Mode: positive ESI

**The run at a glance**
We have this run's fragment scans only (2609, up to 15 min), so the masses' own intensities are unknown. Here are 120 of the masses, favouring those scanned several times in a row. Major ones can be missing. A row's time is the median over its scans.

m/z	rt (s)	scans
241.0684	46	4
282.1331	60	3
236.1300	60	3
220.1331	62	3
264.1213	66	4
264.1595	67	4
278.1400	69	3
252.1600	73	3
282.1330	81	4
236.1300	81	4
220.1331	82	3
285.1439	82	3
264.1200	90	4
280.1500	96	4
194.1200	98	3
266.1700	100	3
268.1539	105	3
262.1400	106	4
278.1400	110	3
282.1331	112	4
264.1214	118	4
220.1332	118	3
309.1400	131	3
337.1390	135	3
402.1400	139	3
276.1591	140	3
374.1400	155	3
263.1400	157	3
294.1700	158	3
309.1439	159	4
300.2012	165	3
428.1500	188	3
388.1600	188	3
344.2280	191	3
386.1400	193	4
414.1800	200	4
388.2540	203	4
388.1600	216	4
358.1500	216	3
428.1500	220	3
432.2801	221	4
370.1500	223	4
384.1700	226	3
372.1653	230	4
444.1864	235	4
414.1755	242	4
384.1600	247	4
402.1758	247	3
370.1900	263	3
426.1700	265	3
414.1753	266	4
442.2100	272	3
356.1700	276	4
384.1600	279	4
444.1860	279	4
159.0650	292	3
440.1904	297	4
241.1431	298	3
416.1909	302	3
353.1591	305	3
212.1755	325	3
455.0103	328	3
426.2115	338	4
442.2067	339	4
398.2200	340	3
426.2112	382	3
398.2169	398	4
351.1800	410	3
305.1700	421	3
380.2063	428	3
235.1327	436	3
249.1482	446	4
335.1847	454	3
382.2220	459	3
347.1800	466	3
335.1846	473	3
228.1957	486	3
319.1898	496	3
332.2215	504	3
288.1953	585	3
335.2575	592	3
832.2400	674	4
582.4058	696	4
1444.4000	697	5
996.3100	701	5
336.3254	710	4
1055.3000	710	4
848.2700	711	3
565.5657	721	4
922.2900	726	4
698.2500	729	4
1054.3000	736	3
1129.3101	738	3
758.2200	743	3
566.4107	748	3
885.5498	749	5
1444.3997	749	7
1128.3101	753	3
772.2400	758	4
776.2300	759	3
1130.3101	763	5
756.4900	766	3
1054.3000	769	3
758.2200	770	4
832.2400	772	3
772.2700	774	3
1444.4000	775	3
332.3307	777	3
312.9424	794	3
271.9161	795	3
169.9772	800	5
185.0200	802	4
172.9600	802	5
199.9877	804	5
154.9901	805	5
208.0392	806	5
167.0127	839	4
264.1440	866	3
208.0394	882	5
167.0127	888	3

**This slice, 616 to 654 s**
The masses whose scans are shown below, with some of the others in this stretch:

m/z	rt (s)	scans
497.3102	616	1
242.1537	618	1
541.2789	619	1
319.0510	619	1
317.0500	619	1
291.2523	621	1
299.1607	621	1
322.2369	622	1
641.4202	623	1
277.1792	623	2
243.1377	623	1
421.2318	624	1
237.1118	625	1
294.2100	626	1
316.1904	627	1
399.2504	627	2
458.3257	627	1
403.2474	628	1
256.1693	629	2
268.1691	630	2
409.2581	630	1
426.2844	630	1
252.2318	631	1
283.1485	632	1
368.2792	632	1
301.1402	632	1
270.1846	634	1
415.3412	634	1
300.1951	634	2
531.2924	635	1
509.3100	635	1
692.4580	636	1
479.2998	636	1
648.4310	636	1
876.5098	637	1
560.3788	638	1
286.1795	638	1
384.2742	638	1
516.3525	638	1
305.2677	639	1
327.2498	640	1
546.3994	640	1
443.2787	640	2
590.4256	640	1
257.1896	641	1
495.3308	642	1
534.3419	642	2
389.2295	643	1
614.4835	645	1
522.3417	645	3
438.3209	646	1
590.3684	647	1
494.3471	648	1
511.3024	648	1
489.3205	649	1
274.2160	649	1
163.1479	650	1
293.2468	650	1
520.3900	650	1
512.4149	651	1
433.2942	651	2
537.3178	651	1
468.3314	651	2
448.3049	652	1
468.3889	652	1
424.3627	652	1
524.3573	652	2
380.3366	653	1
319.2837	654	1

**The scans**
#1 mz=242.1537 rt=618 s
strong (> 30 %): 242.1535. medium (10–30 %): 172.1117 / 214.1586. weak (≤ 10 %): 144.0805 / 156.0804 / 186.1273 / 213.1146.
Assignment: Ion formula C16H20NO+; adduct and structure open.
Peaks:
- 144.0805 C10H10N+ loss of C6H10O
- 156.0804 C11H10N+ loss of C5H10O
- 172.1117 C12H14N+ loss of C4H6O
- 186.1273 C13H16N+ loss of C3H4O
- 214.1586 C15H20N+ loss of CO
- 242.1535 C16H20NO+ (precursor)

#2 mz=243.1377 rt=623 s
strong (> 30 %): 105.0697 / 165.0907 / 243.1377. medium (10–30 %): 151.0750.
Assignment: Ion formula C16H19O2+; adduct and structure open. Class: Stilbenes.
Peaks:
- 105.0697 C8H9+ loss of C8H10O2
- 151.0750 C9H11O2+ loss of C7H8
- 165.0907 C10H13O2+ loss of C6H6
- 243.1377 C16H19O2+ (precursor)

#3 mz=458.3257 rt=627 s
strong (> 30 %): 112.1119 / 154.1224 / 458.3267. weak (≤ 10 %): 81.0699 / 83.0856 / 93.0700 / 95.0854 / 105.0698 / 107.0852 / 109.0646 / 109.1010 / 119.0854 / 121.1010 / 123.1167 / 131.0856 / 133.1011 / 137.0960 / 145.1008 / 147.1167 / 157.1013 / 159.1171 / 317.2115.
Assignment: Ion formula C28H44NO4+; adduct and structure open.
Peaks:
- 81.0699 C6H9+
- 83.0856 C6H11+
- 93.0700 C7H9+
- 95.0854 C7H11+
- 105.0698 C8H9+
- 107.0852 C8H11+
- 109.0646 C7H9O+
- 109.1010 C8H13+
- 112.1119 C7H14N+
- 119.0854 C9H11+
- 121.1010 C9H13+
- 123.1167 C9H15+
- 131.0856 C10H11+
- 133.1011 C10H13+
- 137.0960 C9H13O+
- 145.1008 C11H13+
- 147.1167 C11H15+
- 154.1224 C9H16NO+
- 157.1013 C12H13+
- 159.1171 C12H15+
- 317.2115 C20H29O3+ loss of C8H15NO
- 458.3267 C28H44NO4+ (precursor)

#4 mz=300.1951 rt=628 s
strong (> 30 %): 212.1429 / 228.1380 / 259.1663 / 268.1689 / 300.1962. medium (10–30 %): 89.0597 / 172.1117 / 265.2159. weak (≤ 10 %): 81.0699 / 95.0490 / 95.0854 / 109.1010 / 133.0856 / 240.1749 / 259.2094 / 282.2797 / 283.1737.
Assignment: Ion formula C19H26NO2+; adduct and structure open.
Peaks:
- 81.0699 C6H9+
- 95.0490 C6H7O+
- 95.0854 C7H11+
- 109.1010 C8H13+ loss of C11H13NO2
- 172.1117 C12H14N+ loss of C7H12O2
- 212.1429 C15H18N+ loss of C4H8O2
- 228.1380 C15H18NO+ loss of C4H8O
- 240.1749 C17H22N+ loss of C2H4O2
- 268.1689 C18H22NO+ loss of CH4O
- 300.1962 C19H26NO2+ (precursor)

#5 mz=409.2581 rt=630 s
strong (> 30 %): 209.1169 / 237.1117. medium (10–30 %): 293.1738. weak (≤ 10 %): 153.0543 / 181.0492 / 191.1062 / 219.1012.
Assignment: Tentative composition C23H37O6+.
Peaks:
- 153.0543 C8H9O3+
- 181.0492 C9H9O4+
- 191.1062 C12H15O2+
- 209.1169 C12H17O3+
- 219.1012 C13H15O3+ loss of C10H22O3
- 237.1117 C13H17O4+ loss of C10H20O2
- 293.1738 C17H25O4+ loss of C6H12O2

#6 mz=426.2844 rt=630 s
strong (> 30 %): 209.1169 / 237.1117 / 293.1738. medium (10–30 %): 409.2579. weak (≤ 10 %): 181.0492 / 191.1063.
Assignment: Ion C23H40NO6+, likely [M+NH4]+ of C23H36O6; structure open.
Peaks:
- 181.0492 C9H9O4+
- 191.1063 C12H15O2+
- 209.1169 C12H17O3+
- 237.1117 C13H17O4+ loss of C10H23NO2
- 293.1738 C17H25O4+ loss of C6H15NO2
- 409.2579 C23H37O6+ loss of NH3

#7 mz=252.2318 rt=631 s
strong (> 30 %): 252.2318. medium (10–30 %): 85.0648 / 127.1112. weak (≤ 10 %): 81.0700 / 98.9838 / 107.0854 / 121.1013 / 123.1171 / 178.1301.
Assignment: Tentative composition C16H30NO+.
Peaks:
- 81.0700 C6H9+ loss of C10H21NO
- 85.0648 C5H9O+ loss of C11H21N
- 107.0854 C8H11+ loss of C8H19NO
- 121.1013 C9H13+ loss of C7H17NO
- 123.1171 C9H15+ loss of C7H15NO
- 127.1112 C8H15O+ loss of C8H15N
- 252.2318 C16H30NO+ (precursor)

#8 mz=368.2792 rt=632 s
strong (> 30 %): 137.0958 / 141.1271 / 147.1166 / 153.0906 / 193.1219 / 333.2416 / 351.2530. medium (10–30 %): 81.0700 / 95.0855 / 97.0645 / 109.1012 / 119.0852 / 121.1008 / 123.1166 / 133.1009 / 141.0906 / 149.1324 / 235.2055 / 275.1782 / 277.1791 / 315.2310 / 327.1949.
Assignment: Ion C21H38NO4+, likely [M+NH4]+ of C21H34O4; structure open.
Possible structures for C21H34O4 [M+NH4]+ (probability):
- CCC1OC(=O)C(C)=CC(C)C(O)C(C)CC(C)C(=O)C(C)=CC1C, p=6%
- Tetrahydrocorticosterone, CC12CC(O)C3C(CCC4CC(O)CCC43C)C1CCC2C(=O)CO, p=4%
- something else, p=90%
Peaks:
- 81.0700 C6H9+
- 95.0855 C7H11+
- 97.0645 C6H9O+
- 109.1012 C8H13+
- 119.0852 C9H11+
- 121.1008 C9H13+
- 123.1166 C9H15+
- 133.1009 C10H13+
- 137.0958 C9H13O+
- 141.0906 C8H13O2+
- 141.1271 C9H17O+
- 147.1166 C11H15+
- 149.1324 C11H17+
- 153.0906 C9H13O2+
- 193.1219 C12H17O2+ loss of C9H21NO2
- 235.2055 C16H27O+ loss of C5H11NO3
- 315.2310 C21H31O2+ loss of 2 H2O + NH3
- 333.2416 C21H33O3+ loss of H2O + NH3
- 351.2530 C21H35O4+ loss of NH3

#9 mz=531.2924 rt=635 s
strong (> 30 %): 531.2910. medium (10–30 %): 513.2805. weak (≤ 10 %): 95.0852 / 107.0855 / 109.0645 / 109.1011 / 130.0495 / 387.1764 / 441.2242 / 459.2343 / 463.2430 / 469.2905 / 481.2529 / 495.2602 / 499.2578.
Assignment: Ion C28H44NaO8+, likely [M+Na]+ of C28H44O8; structure open.
Peaks:
- 95.0852 C7H11+
- 107.0855 C8H11+
- 109.0645 C7H9O+
- 109.1011 C8H13+
- 387.1764 C20H28NaO6+ loss of C8H16O2
- 441.2242 C24H34NaO6+ loss of C4H10O2
- 459.2343 C24H36NaO7+ loss of C4H8O
- 469.2905 C27H42NaO5+ loss of CH2O3
- 513.2805 C28H42NaO7+ loss of H2O
- 531.2910 C28H44NaO8+ (precursor)

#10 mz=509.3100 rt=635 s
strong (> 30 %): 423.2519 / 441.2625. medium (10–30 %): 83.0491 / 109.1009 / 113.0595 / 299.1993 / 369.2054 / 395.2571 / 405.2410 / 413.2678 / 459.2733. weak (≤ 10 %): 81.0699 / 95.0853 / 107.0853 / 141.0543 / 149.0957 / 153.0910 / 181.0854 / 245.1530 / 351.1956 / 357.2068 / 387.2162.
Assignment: Appears at about the same time as scan 9, and together they fit one molecule, C28H44O8, as [M+Na]+ there and [M+H]+ here. So this ion is probably C28H45O8+.
Peaks:
- 81.0699 C6H9+
- 83.0491 C5H7O+
- 95.0853 C7H11+
- 107.0853 C8H11+
- 109.1009 C8H13+
- 113.0595 C6H9O2+
- 141.0543 C7H9O3+
- 149.0957 C10H13O+
- 153.0910 C9H13O2+
- 181.0854 C10H13O3+
- 245.1530 C16H21O2+
- 299.1993 C20H27O2+
- 395.2571 C26H35O3+
- 405.2410 C27H33O3+
- 413.2678 C26H37O4+
- 423.2519 C27H35O4+
- 441.2625 C27H37O5+
- 459.2733 C27H39O6+

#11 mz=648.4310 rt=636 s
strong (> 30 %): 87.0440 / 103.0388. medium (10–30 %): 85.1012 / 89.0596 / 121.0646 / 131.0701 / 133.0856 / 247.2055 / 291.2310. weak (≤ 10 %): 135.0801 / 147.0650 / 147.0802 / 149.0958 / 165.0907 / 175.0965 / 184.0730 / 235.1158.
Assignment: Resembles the [M+NH4]+ spectrum of Nonoxynol-9 (CCCCCCCCCc1ccc(OCCOCCOCCOCCOCCOCCOCCOCCOCCO)cc1, m/z 634.4525); the precursor differs by +O -H2. Ion C33H62NO11+, neutral C33H58O11. The link is tentative.
Peaks:
- 85.1012 C6H13+
- 87.0440 C4H7O2+
- 89.0596 C4H9O2+
- 103.0388 C4H7O3+
- 121.0646 C8H9O+
- 131.0701 C6H11O3+
- 133.0856 C6H13O3+
- 135.0801 C9H11O+
- 147.0650 C6H11O4+
- 147.0802 C10H11O+
- 149.0958 C10H13O+
- 165.0907 C10H13O2+
- 175.0965 C8H15O4+
- 247.2055 C17H27O+
- 291.2310 C19H31O2+

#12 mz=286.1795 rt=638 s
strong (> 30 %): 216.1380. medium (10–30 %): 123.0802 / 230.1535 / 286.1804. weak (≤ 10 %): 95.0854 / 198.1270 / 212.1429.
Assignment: Tentative composition C18H24NO2+.
Peaks:
- 95.0854 C7H11+ loss of C11H13NO2
- 123.0802 C8H11O+ loss of C10H13NO
- 198.1270 C14H16N+ loss of C4H8O2
- 212.1429 C15H18N+ loss of C3H6O2
- 216.1380 C14H18NO+ loss of C4H6O
- 230.1535 C15H20NO+ loss of C3H4O
- 286.1804 C18H24NO2+ (precursor)

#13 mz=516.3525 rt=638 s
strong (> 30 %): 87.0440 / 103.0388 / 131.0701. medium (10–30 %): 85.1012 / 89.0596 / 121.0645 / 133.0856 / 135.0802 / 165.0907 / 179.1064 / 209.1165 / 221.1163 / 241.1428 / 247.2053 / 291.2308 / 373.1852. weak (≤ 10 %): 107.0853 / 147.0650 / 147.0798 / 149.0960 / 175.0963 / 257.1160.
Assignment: Ion formula C27H50NO8+; adduct and structure open.
Peaks:
- 85.1012 C6H13+
- 87.0440 C4H7O2+
- 103.0388 C4H7O3+
- 107.0853 C8H11+
- 121.0645 C8H9O+
- 131.0701 C6H11O3+
- 135.0802 C9H11O+
- 147.0650 C6H11O4+
- 147.0798 C10H11O+
- 149.0960 C10H13O+
- 165.0907 C10H13O2+
- 175.0963 C8H15O4+
- 179.1064 C11H15O2+
- 209.1165 C12H17O3+
- 221.1163 C13H17O3+
- 241.1428 C13H21O4+
- 247.2053 C17H27O+
- 257.1160 C16H17O3+
- 291.2308 C19H31O2+
- 373.1852 C18H29O8+ loss of C9H21N

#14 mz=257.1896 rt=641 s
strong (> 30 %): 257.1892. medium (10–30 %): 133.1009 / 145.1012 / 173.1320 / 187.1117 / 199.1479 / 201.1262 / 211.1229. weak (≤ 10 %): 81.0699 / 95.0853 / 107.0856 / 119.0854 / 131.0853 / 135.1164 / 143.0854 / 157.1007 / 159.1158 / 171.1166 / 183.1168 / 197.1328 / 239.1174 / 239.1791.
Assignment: Ion formula C18H25O+; adduct and structure open.
Peaks:
- 81.0699 C6H9+ loss of C12H16O
- 95.0853 C7H11+ loss of C11H14O
- 107.0856 C8H11+ loss of C10H14O
- 119.0854 C9H11+ loss of C9H14O
- 131.0853 C10H11+ loss of C8H14O
- 133.1009 C10H13+ loss of C8H12O
- 135.1164 C10H15+ loss of C8H10O
- 143.0854 C11H11+ loss of C7H14O
- 145.1012 C11H13+ loss of C7H12O
- 157.1007 C12H13+ loss of C6H12O
- 159.1158 C12H15+ loss of C6H10O
- 171.1166 C13H15+ loss of C5H10O
- 173.1320 C13H17+ loss of C5H8O
- 183.1168 C14H15+ loss of C4H10O
- 187.1117 C13H15O+ loss of C5H10
- 197.1328 C15H17+ loss of C3H8O
- 199.1479 C15H19+ loss of C3H6O
- 201.1262 C14H17O+ loss of C4H8
- 239.1791 C18H23+ loss of H2O
- 257.1892 C18H25O+ (precursor)

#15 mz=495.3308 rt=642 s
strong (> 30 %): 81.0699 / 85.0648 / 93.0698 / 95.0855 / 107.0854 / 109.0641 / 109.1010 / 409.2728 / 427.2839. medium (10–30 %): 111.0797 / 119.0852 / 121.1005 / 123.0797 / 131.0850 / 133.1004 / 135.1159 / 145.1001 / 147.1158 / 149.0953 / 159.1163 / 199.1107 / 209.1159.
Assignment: Ion C28H47O7+, likely [M+H]+ of C28H46O7; structure open.
Peaks:
- 81.0699 C6H9+
- 85.0648 C5H9O+
- 93.0698 C7H9+
- 95.0855 C7H11+
- 107.0854 C8H11+
- 109.0641 C7H9O+
- 109.1010 C8H13+
- 111.0797 C7H11O+
- 119.0852 C9H11+
- 121.1005 C9H13+
- 123.0797 C8H11O+
- 131.0850 C10H11+
- 133.1004 C10H13+
- 135.1159 C10H15+
- 145.1001 C11H13+
- 147.1158 C11H15+
- 149.0953 C10H13O+
- 159.1163 C12H15+
- 199.1107 C14H15O+
- 209.1159 C12H17O3+
- 409.2728 C27H37O3+
- 427.2839 C27H39O4+

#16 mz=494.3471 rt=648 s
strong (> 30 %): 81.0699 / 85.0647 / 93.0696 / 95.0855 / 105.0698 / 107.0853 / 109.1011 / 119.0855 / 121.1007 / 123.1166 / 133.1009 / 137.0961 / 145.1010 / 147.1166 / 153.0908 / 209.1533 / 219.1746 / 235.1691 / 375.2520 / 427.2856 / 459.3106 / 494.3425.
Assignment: Tentative composition C28H48NO6+.
Peaks:
- 81.0699 C6H9+
- 85.0647 C5H9O+
- 93.0696 C7H9+
- 95.0855 C7H11+
- 105.0698 C8H9+
- 107.0853 C8H11+
- 109.1011 C8H13+
- 119.0855 C9H11+
- 121.1007 C9H13+
- 123.1166 C9H15+
- 133.1009 C10H13+
- 137.0961 C9H13O+
- 145.1010 C11H13+
- 147.1166 C11H15+
- 153.0908 C9H13O2+
- 209.1533 C13H21O2+
- 219.1746 C15H23O+
- 235.1691 C15H23O2+
- 375.2520 C23H35O4+ loss of C5H13NO2
- 459.3106 C28H43O5+ loss of H2O + NH3
- 494.3425 C28H48NO6+ (precursor)

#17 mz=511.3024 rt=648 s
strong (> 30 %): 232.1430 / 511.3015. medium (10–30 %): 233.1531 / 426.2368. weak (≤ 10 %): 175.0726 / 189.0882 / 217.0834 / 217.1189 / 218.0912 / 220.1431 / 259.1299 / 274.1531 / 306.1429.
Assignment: Ion formula C29H44NaO6+; adduct and structure open. This ion alone may not settle the call.
Peaks:
- 175.0726 C9H12NaO2+
- 189.0882 C10H14NaO2+
- 217.0834 C11H14NaO3+
- 217.1189 C12H18NaO2+
- 218.0912 C11H15NaO3+•
- 233.1531 C15H21O2+
- 259.1299 C14H20NaO3+
- 274.1531 C15H23NaO3+•
- 426.2368 C24H35NaO5+•
- 511.3015 C29H44NaO6+ (precursor)

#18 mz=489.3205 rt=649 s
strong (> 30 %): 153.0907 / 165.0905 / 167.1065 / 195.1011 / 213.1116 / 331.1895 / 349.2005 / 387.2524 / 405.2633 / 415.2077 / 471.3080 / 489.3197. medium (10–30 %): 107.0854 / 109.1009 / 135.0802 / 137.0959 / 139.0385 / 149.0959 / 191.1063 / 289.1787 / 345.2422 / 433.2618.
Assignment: Ion formula C29H45O6+; adduct and structure open.
Peaks:
- 107.0854 C8H11+
- 109.1009 C8H13+
- 135.0802 C9H11O+
- 137.0959 C9H13O+
- 139.0385 C7H7O3+
- 149.0959 C10H13O+
- 153.0907 C9H13O2+
- 165.0905 C10H13O2+
- 167.1065 C10H15O2+
- 191.1063 C12H15O2+
- 195.1011 C11H15O3+
- 213.1116 C11H17O4+
- 289.1787 C18H25O3+
- 331.1895 C20H27O4+ loss of C9H18O2
- 345.2422 C22H33O3+ loss of C7H12O3
- 349.2005 C20H29O5+ loss of C9H16O
- 387.2524 C24H35O4+ loss of C5H10O2
- 405.2633 C24H37O5+ loss of C5H8O
- 471.3080 C29H43O5+ loss of H2O
- 489.3197 C29H45O6+ (precursor)

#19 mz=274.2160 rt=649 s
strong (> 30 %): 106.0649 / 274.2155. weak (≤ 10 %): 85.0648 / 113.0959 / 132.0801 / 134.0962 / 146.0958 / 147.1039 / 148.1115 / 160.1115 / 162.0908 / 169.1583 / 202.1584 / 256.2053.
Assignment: Ion formula C18H28NO+; adduct and structure open.
Peaks:
- 85.0648 C5H9O+ loss of C13H19N
- 106.0649 C7H8N+ loss of C11H20O
- 113.0959 C7H13O+ loss of C11H15N
- 132.0801 C9H10N+ loss of C9H18O
- 134.0962 C9H12N+ loss of C9H16O
- 146.0958 C10H12N+ loss of C8H16O
- 148.1115 C10H14N+ loss of C8H14O
- 160.1115 C11H14N+ loss of C7H14O
- 162.0908 C10H12NO+ loss of C8H16
- 169.1583 C11H21O+ loss of C7H7N
- 202.1584 C14H20N+ loss of C4H8O
- 256.2053 C18H26N+ loss of H2O
- 274.2155 C18H28NO+ (precursor)

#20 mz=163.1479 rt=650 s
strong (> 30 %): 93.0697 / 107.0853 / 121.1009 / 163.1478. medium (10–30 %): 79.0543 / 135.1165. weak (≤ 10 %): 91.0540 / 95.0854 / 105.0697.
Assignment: Ion formula C12H19+; adduct and structure open.
Peaks:
- 79.0543 C6H7+ loss of C6H12
- 91.0540 C7H7+ loss of C5H12
- 93.0697 C7H9+ loss of C5H10
- 95.0854 C7H11+ loss of C5H8
- 105.0697 C8H9+ loss of C4H10
- 107.0853 C8H11+ loss of C4H8
- 121.1009 C9H13+ loss of C3H6
- 135.1165 C10H15+ loss of C2H4
- 163.1478 C12H19+ (precursor)

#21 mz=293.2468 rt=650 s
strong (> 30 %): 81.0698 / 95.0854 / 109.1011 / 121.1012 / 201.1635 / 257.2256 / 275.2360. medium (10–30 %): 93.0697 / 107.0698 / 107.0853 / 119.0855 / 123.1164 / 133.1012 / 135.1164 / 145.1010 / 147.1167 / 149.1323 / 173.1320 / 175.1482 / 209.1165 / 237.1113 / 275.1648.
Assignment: Ion C19H33O2+, likely [M+H]+ of C19H32O2; structure open.
Peaks:
- 81.0698 C6H9+
- 93.0697 C7H9+
- 95.0854 C7H11+ loss of C12H22O2
- 107.0853 C8H11+ loss of C11H22O2
- 109.1011 C8H13+ loss of C11H20O2
- 119.0855 C9H11+ loss of C10H22O2
- 121.1012 C9H13+ loss of C10H20O2
- 123.1164 C9H15+ loss of C10H18O2
- 133.1012 C10H13+ loss of C9H20O2
- 135.1164 C10H15+ loss of C9H18O2
- 145.1010 C11H13+
- 147.1167 C11H15+ loss of C8H18O2
- 149.1323 C11H17+ loss of C8H16O2
- 175.1482 C13H19+ loss of C6H14O2
- 257.2256 C19H29+ loss of 2 H2O
- 275.2360 C19H31O+ loss of H2O

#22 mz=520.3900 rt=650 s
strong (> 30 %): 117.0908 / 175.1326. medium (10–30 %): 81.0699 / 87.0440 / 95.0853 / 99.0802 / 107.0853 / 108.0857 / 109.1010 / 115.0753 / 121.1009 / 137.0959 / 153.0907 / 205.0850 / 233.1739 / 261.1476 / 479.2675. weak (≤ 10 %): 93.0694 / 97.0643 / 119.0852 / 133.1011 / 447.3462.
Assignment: Small ions: 137.0959 C9H13O+, 133.1011 C10H13+, 121.1009 C9H13+, 119.0852 C9H11+, 117.0908 C6H13O2+, 115.0753 C6H11O2+, 109.1010 C8H13+, 107.0853 C8H11+, 99.0802 C6H11O+, 97.0643 C6H9O+, 95.0853 C7H11+, 93.0694 C7H9+, 87.0440 C4H7O2+, 81.0699 C6H9+.

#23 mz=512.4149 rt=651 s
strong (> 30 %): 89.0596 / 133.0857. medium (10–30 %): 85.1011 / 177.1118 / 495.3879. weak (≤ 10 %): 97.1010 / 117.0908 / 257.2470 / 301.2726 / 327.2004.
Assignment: [M+NH4]+ of C26H54O8; probably Dodecylheptaglycol, CCCCCCCCCCCCOCCOCCOCCOCCOCCOCCOCCO or a near isomer. Class: Organooxygen compounds.
Peaks:
- 85.1011 C6H13+
- 89.0596 C4H9O2+
- 97.1010 C7H13+
- 117.0908 C6H13O2+
- 133.0857 C6H13O3+
- 177.1118 C8H17O4+
- 257.2470 C16H33O2+
- 327.2004 C14H31O8+ loss of C12H27N
- 495.3879 C26H55O8+ loss of NH3

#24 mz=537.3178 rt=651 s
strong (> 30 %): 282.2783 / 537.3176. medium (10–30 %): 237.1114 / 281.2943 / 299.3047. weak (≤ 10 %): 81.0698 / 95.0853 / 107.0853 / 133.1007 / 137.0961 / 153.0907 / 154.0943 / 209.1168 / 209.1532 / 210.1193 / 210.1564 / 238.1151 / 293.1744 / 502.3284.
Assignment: Ion formula C31H46NaO6+; adduct and structure open. This ion alone may not settle the call.

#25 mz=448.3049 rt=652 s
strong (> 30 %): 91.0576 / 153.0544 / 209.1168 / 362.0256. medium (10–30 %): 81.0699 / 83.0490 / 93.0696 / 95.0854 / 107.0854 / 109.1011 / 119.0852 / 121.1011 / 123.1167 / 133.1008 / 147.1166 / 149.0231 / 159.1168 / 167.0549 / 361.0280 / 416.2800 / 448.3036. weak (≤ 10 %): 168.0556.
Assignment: Ion formula C26H42NO5+; adduct and structure open.
Peaks:
- 81.0699 C6H9+
- 83.0490 C5H7O+
- 93.0696 C7H9+
- 95.0854 C7H11+
- 107.0854 C8H11+
- 109.1011 C8H13+
- 119.0852 C9H11+
- 121.1011 C9H13+
- 123.1167 C9H15+
- 133.1008 C10H13+
- 147.1166 C11H15+
- 149.0231 C8H5O3+
- 153.0544 C8H9O3+
- 159.1168 C12H15+
- 209.1168 C12H17O3+
- 416.2800 C25H38NO4+ loss of CH4O
- 448.3036 C26H42NO5+ (precursor)

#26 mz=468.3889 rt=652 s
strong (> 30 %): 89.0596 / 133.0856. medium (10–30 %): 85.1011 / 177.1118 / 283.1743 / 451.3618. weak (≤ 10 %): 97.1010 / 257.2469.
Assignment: Ion C24H54NO7+, likely [M+NH4]+ of C24H50O7; structure open. Class: Organooxygen compounds.
Possible structures for C24H50O7 [M+NH4]+ (probability):
- Hexaethylene glycol monododecyl ether, CCCCCCCCCCCCOCCOCCOCCOCCOCCOCCO, p=38%
- CCCCCCCCCCC(C)OCCOCCOCCOCCOCCOCCO (in silico), p=5%
- something else, p=57%
Peaks:
- 85.1011 C6H13+
- 97.1010 C7H13+
- 257.2469 C16H33O2+
- 283.1743 C12H27O7+ loss of C12H27N
- 451.3618 C24H51O7+ loss of NH3

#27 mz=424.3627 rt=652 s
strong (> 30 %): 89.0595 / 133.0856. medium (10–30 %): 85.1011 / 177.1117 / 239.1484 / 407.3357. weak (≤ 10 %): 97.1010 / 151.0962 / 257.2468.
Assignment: [M+NH4]+ of C22H46O6; probably Laureth-5, CCCCCCCCCCCCOCCOCCOCCOCCOCCO or a near isomer.
Peaks:
- 85.1011 C6H13+
- 97.1010 C7H13+
- 151.0962 C6H15O4+
- 239.1484 C10H23O6+ loss of C12H27N
- 407.3357 C22H47O6+ loss of NH3

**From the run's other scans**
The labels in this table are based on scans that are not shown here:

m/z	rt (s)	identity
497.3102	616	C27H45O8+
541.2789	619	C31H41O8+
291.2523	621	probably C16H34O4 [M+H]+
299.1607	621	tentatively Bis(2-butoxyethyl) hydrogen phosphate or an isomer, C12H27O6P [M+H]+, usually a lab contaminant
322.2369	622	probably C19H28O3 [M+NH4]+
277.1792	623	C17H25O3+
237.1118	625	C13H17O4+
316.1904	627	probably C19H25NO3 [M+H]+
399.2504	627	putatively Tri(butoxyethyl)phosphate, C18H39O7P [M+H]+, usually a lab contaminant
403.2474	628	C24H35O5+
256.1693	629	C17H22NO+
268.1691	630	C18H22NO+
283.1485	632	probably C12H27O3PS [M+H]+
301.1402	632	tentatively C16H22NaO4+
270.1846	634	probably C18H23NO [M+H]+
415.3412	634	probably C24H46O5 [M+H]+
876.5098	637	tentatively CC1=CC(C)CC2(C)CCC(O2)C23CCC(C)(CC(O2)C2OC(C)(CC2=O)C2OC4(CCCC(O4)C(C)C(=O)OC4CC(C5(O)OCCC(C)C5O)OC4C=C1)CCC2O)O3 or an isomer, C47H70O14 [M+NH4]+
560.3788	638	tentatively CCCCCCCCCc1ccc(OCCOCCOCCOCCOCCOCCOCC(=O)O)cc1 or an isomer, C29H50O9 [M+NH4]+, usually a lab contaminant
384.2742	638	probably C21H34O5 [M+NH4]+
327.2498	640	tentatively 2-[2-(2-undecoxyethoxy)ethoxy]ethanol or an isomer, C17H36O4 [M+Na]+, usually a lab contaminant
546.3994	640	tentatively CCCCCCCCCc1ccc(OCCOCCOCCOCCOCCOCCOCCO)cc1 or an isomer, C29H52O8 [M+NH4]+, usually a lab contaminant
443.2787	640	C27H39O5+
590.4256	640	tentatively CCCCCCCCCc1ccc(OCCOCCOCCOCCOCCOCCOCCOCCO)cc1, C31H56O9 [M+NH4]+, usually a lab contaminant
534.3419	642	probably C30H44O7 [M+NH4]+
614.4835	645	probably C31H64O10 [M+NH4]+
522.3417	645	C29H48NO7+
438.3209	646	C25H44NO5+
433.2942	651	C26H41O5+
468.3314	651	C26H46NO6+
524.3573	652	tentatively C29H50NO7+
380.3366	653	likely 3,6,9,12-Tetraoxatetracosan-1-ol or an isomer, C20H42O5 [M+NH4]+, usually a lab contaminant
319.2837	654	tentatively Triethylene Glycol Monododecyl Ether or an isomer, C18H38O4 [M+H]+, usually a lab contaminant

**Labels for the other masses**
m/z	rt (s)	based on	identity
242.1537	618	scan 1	C16H20NO+
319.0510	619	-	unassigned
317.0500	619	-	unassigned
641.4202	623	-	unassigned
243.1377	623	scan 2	C16H19O2+
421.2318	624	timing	probably [M+Na]+ of the molecule that gives 399.2504 (putatively Tri(butoxyethyl)phosphate), usually a lab contaminant
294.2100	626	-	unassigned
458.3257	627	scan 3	C28H44NO4+
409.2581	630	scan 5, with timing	probably [M+H]+ of the molecule that gives 426.2844 (C23H36O6)
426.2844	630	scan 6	probably C23H36O6 [M+NH4]+
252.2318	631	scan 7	tentatively C16H30NO+
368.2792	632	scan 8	probably C21H34O4 [M+NH4]+
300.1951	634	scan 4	C19H26NO2+
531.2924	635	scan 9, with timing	probably [M+Na]+ of the molecule that gives 509.3100 (C28H44O8)
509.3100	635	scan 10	probably C28H44O8 [M+H]+
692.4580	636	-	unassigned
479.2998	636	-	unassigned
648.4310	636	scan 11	probably C33H58O11 [M+NH4]+
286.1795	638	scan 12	tentatively C18H24NO2+
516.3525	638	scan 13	C27H50NO8+
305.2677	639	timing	probably [M+H]+ of the molecule that gives 327.2498 (tentatively 2-[2-(2-undecoxyethoxy)ethoxy]ethanol or an isomer), usually a lab contaminant
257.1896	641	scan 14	C18H25O+
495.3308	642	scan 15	probably C28H46O7 [M+H]+
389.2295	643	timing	probably [M+Na]+ of the molecule that gives 384.2742 (C21H34O5)
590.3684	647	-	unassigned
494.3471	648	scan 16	tentatively C28H48NO6+
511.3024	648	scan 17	probably C29H44NaO6+
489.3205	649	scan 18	C29H45O6+
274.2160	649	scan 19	C18H28NO+
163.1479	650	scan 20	C12H19+
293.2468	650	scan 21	probably C19H32O2 [M+H]+
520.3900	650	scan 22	unassigned
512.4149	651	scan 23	likely Dodecylheptaglycol or an isomer, C26H54O8 [M+NH4]+, usually a lab contaminant
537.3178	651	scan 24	probably C31H46NaO6+
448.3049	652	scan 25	C26H42NO5+
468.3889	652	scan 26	probably C24H50O7 [M+NH4]+, in a PEG-type series, so probably a contaminant
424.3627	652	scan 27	likely Laureth-5 or an isomer, C22H46O6 [M+NH4]+, usually a lab contaminant

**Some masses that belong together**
- At 627 s, 2 masses probably come from one molecule, putatively Tri(butoxyethyl)phosphate (C18H39O7P), usually a lab contaminant: 399.2504 [M+H]+ and 421.2318 [M+Na]+.
- At 630 s, 2 masses probably come from one molecule, C23H36O6: 426.2844 [M+NH4]+ and 409.2581 [M+H]+.
- At 635 s, 2 masses probably come from one molecule, C28H44O8: 509.3100 [M+H]+ and 531.2924 [M+Na]+.
- At 638 s, 2 masses probably come from one molecule, C21H34O5: 384.2742 [M+NH4]+ and 389.2295 [M+Na]+.
- At 640 s, 2 masses probably come from one molecule, tentatively 2-[2-(2-undecoxyethoxy)ethoxy]ethanol or an isomer (C17H36O4), usually a lab contaminant: 327.2498 [M+Na]+ and 305.2677 [M+H]+.